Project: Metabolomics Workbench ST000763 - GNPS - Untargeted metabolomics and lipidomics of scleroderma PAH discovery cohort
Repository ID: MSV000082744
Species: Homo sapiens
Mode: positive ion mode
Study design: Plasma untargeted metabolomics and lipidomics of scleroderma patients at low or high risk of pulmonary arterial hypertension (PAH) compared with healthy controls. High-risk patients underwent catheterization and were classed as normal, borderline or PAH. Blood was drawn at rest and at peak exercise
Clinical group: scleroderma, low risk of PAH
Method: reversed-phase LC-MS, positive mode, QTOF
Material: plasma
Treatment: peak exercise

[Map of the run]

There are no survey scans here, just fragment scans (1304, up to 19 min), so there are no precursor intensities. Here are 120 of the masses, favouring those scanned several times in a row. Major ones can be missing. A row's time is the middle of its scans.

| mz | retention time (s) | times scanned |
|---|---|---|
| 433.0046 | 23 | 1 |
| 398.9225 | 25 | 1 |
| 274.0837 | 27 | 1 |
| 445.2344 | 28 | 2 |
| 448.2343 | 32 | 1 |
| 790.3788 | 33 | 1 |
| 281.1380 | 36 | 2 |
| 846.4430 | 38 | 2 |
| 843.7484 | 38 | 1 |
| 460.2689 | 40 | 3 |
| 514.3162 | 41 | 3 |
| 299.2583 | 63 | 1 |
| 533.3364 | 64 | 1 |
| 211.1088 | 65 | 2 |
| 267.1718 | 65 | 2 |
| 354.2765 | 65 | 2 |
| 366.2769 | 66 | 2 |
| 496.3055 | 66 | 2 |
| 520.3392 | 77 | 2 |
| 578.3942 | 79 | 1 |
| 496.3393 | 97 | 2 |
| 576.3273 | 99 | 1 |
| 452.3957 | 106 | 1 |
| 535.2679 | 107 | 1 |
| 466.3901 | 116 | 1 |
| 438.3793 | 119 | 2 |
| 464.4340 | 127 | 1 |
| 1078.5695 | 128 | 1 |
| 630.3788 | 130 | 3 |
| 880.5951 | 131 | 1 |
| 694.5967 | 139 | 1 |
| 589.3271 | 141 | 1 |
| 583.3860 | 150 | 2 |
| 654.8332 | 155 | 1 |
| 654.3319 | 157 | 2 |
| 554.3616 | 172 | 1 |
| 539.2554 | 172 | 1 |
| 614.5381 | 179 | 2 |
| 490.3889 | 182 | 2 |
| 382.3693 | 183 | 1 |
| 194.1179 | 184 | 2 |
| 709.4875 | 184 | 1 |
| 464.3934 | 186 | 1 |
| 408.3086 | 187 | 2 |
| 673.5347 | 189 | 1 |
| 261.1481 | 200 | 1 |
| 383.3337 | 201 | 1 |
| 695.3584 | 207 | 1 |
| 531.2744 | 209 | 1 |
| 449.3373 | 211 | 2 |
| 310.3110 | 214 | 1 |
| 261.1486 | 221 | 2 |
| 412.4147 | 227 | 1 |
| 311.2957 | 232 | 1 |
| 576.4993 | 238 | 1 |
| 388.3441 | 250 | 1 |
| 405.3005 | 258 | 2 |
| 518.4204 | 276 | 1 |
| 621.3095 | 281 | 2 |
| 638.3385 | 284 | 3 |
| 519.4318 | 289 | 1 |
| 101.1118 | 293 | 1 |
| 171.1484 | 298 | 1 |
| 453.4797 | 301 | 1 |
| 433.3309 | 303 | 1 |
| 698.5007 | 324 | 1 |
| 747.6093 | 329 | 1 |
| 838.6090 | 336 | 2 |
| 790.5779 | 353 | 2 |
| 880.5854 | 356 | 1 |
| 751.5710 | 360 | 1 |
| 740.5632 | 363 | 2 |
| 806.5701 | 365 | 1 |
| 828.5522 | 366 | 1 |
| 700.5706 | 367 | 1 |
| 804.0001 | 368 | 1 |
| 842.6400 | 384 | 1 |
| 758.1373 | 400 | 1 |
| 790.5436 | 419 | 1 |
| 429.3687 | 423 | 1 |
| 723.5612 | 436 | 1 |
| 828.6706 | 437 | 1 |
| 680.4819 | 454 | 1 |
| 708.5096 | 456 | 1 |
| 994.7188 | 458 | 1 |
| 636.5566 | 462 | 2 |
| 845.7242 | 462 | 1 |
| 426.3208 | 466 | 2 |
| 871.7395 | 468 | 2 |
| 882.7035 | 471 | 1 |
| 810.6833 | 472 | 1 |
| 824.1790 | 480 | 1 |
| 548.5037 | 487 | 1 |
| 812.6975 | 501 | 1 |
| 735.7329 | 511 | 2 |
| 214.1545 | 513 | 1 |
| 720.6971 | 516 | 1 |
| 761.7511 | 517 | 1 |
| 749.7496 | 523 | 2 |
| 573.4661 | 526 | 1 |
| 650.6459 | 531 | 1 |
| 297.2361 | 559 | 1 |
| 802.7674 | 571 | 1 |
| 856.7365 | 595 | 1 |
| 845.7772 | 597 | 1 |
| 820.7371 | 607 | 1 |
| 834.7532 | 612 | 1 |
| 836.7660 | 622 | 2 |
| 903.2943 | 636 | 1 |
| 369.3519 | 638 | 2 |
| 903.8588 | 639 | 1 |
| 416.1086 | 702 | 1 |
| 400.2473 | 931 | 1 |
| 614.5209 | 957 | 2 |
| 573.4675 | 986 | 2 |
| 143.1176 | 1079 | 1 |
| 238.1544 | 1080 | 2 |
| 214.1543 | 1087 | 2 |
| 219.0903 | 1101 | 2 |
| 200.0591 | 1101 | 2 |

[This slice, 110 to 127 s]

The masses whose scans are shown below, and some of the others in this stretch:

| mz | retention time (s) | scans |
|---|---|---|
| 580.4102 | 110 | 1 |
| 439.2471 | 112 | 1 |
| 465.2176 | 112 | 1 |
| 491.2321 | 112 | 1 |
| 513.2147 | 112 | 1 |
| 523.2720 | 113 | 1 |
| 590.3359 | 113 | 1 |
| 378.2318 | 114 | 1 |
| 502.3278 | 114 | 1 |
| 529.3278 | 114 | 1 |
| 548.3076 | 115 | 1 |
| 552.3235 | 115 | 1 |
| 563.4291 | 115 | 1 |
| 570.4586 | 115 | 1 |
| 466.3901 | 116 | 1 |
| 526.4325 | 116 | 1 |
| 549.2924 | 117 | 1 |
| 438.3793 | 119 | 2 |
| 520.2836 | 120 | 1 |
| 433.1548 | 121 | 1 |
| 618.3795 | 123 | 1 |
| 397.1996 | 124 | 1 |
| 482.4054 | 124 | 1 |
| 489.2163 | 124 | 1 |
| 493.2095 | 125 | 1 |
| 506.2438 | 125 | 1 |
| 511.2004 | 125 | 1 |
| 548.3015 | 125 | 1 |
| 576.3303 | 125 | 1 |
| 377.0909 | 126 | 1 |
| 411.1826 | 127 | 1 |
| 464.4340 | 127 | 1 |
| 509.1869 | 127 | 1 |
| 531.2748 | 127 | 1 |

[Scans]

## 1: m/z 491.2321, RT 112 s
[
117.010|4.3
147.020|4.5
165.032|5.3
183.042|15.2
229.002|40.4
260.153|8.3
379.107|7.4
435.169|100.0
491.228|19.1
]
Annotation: Ion formula probably C23H41O7P2+.
Peak formulas, by exact mass: 147.020 C5H8O3P+; 165.032 C5H10O4P+; 229.002 C5H11O6P2+; 379.107 C15H25O7P2+; 435.169 C19H33O7P2+ (C4H8 lost); 491.228 precursor

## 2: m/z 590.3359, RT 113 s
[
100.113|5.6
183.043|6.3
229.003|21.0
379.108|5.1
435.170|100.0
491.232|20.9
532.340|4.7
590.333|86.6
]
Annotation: Tentative formulas, best first: C29H54NO7P2+, score 0.19. Fragments with one fitting formula: 100.113 C6H14N+.

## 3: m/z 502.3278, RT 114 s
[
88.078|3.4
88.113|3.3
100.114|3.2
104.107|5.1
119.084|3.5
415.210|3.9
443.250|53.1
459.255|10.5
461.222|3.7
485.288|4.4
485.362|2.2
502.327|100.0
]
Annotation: Ion formula probably C24H50NNaO6P+. This scan alone may not settle the call.

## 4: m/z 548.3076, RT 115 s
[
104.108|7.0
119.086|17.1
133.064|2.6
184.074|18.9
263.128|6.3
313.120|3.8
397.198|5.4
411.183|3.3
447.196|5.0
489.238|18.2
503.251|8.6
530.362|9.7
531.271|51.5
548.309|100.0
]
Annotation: Neutral losses: C2H7N to 503.251. Fragments with one fitting formula: 119.086 C9H11+, 104.108 C5H14NO+.

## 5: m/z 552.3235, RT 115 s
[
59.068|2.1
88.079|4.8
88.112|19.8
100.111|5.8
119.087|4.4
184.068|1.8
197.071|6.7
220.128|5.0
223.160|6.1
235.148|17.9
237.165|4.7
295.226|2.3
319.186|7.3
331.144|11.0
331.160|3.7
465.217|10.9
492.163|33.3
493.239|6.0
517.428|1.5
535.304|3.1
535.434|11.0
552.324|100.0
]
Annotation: Fragments with one fitting formula: 100.111 C6H14N+, 88.112 C5H14N+.

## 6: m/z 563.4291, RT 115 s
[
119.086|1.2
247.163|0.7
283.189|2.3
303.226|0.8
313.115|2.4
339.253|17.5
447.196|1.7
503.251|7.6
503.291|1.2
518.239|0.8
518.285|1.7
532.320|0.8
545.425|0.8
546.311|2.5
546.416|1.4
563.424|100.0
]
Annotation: Ion formula probably C32H60NaO6+. This ion alone may not settle the call.
Peak formulas, by exact mass: 119.086 C9H11+; 563.424 precursor

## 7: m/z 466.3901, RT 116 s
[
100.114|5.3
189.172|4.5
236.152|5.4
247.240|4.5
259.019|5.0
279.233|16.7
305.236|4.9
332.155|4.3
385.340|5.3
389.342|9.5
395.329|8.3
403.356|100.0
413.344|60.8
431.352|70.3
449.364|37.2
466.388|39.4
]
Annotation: A weak lead: FA 28:4;O2, C28H48O4, [M+NH4]+.
Peak formulas, by exact mass: 279.233 C18H31O2+; 389.342 C26H45O2+ (C2H7NO2 lost); 395.329 C28H43O+; 403.356 C27H47O2+ (CH5NO2 lost); 413.344 C28H45O2+ (2 H2O + NH3 lost); 431.352 C28H47O3+ (H2O + NH3 lost); 449.364 C28H49O4+ (NH3 lost); 466.388 precursor

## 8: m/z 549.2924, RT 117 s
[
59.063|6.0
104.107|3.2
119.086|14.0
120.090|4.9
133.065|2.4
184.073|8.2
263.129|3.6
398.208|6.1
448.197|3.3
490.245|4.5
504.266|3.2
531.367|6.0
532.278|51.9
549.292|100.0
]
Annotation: Fragments with one fitting formula: 119.086 C9H11+, 104.107 C5H14NO+.

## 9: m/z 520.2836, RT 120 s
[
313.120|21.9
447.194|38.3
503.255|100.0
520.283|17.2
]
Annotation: Tentative formulas, best first: C27H42N3O5S+, score 0.41.

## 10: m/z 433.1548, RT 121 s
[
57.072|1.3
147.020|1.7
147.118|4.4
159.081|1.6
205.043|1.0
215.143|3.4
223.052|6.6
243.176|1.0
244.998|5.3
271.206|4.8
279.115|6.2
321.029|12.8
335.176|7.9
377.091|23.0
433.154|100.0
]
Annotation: Ion formula probably C24H27NaO4P+. This ion alone may not settle the call.
Peak formulas, by exact mass: 147.118 C11H15+; 159.081 C11H11O+; 215.143 C15H19O+; 243.176 C17H23O+; 244.998 C10H7NaO4P+; 321.029 C16H11NaO4P+; 377.091 C20H19NaO4P+ (C4H8 lost); 433.154 precursor

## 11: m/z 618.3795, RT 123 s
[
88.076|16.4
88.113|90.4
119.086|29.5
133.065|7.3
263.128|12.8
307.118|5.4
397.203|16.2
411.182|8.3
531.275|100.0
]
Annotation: Fragments with one fitting formula: 119.086 C9H11+, 88.076 C4H10NO+.

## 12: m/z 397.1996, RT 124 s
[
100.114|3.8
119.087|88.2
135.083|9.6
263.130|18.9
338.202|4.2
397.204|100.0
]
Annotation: Composition C24H29O5+; not identified further.
Possible structures for C24H30O6 [M+H-H2O]+ (probability): Dimethyldibenzylidene sorbitol, Cc1ccc(C2OC3COC(c4ccc(C)c(C)c4)OC3C(C(O)CO)O2)cc1C 21%; Cc1ccc(C)c(C2OC3COC(c4cc(C)ccc4C)OC3C(C(O)CO)O2)c1 4%; not listed 75%
Peak formulas, by exact mass: 119.087 C9H11+; 263.130 C15H19O4+; 397.204 precursor

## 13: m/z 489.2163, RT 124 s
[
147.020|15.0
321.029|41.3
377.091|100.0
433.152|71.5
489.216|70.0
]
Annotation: Ion formula probably C23H39O7P2+. This ion alone may not settle the call.
Peak formulas, by exact mass: 321.029 C11H15O7P2+; 377.091 C15H23O7P2+; 433.152 C19H31O7P2+ (C4H8 lost); 489.216 precursor

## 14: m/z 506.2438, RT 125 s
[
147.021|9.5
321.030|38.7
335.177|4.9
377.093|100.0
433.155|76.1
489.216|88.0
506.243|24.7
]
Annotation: Ion C23H42NO7P2+, likely [M+NH4]+ of C23H38O7P2; structure open.
Possible structures for C23H38O7P2 [M+NH4]+ (probability): CC(C)(C)c1cc(C(C)(C)C)c(OP2OCC3(CO2)COP(=O)(O)OC3)c(C(C)(C)C)c1 (in silico) 18%; not listed 82%
Peak formulas, by exact mass: 147.021 C5H8O3P+; 321.030 C11H15O7P2+; 335.177 C19H28O3P+; 377.093 C15H23O7P2+; 433.155 C19H31O7P2+ (C4H11N lost); 489.216 C23H39O7P2+ (NH3 lost); 506.243 precursor

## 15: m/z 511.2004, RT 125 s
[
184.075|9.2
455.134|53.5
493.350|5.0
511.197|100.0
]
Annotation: Comes out with scan 14, and the two masses fit one molecule, C23H38O7P2, as [M+NH4]+ there and [M+Na]+ here. So this ion is probably C23H38NaO7P2+.
Peak formulas, by exact mass: 455.134 C19H30NaO7P2+ (C4H8 lost); 511.197 precursor

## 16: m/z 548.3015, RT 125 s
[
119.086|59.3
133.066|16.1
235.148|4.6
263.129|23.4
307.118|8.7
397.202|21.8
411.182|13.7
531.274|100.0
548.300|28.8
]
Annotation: Ion C33H42NO6+, likely [M+NH4]+ of C33H38O6; structure open.
Peak formulas, by exact mass: 119.086 C9H11+; 133.066 C9H9O+; 235.148 C18H19+; 263.129 C15H19O4+; 307.118 C16H19O6+; 397.202 C24H29O5+; 411.182 C24H27O6+; 531.274 C33H39O6+ (NH3 lost); 548.300 precursor

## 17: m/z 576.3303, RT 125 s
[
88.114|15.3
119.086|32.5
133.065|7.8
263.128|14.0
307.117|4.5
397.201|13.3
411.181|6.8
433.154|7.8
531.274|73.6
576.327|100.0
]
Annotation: Tentative formulas, best first: C35H46NO6+, score 0.09. Neutral losses: C2H7N to 531.274. Fragments with one fitting formula: 119.086 C9H11+.

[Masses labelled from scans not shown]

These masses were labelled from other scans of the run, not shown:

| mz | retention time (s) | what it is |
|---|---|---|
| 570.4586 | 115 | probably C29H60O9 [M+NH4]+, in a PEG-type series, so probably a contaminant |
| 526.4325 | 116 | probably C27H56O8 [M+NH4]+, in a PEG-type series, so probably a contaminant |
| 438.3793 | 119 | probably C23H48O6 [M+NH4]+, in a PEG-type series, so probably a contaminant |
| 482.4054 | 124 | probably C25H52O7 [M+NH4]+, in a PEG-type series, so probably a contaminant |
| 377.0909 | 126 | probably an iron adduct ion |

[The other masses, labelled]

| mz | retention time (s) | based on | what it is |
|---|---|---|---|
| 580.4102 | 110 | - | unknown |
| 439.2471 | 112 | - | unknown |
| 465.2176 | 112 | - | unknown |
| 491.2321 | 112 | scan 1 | tentatively C23H41O7P2+ |
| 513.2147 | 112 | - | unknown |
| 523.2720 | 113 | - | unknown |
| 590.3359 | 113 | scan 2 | unknown |
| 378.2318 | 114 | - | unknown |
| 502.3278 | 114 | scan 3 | tentatively C24H50NNaO6P+ |
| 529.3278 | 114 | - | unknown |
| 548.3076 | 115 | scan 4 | unknown |
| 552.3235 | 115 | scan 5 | unknown |
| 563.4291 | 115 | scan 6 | tentatively C32H60NaO6+ |
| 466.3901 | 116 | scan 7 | tentatively FA 28:4;O2, C28H48O4 [M+NH4]+ |
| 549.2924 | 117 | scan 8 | unknown |
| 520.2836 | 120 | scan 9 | unknown |
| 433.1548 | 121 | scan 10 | tentatively C24H27NaO4P+ |
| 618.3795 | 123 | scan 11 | unknown |
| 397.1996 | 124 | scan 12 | C24H29O5+ |
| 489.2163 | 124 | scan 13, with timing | probably [M+H]+ of the molecule that gives 506.2438 (C23H38O7P2) |
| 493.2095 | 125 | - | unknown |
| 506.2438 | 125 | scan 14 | probably C23H38O7P2 [M+NH4]+ |
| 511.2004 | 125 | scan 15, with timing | probably [M+Na]+ of the molecule that gives 506.2438 (C23H38O7P2) |
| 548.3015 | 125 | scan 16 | probably C33H38O6 [M+NH4]+ |
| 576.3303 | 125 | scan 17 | unknown |
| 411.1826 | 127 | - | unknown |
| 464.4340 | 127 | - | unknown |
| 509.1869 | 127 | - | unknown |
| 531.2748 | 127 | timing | probably [M+H]+ of the molecule that gives 548.3015 (C33H38O6) |

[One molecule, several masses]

- At 125 s, 3 masses probably come from one molecule, C23H38O7P2: 506.2438 [M+NH4]+, 489.2163 [M+H]+ and 511.2004 [M+Na]+.
- At 125 s, 2 masses probably come from one molecule, C33H38O6: 548.3015 [M+NH4]+ and 531.2748 [M+H]+.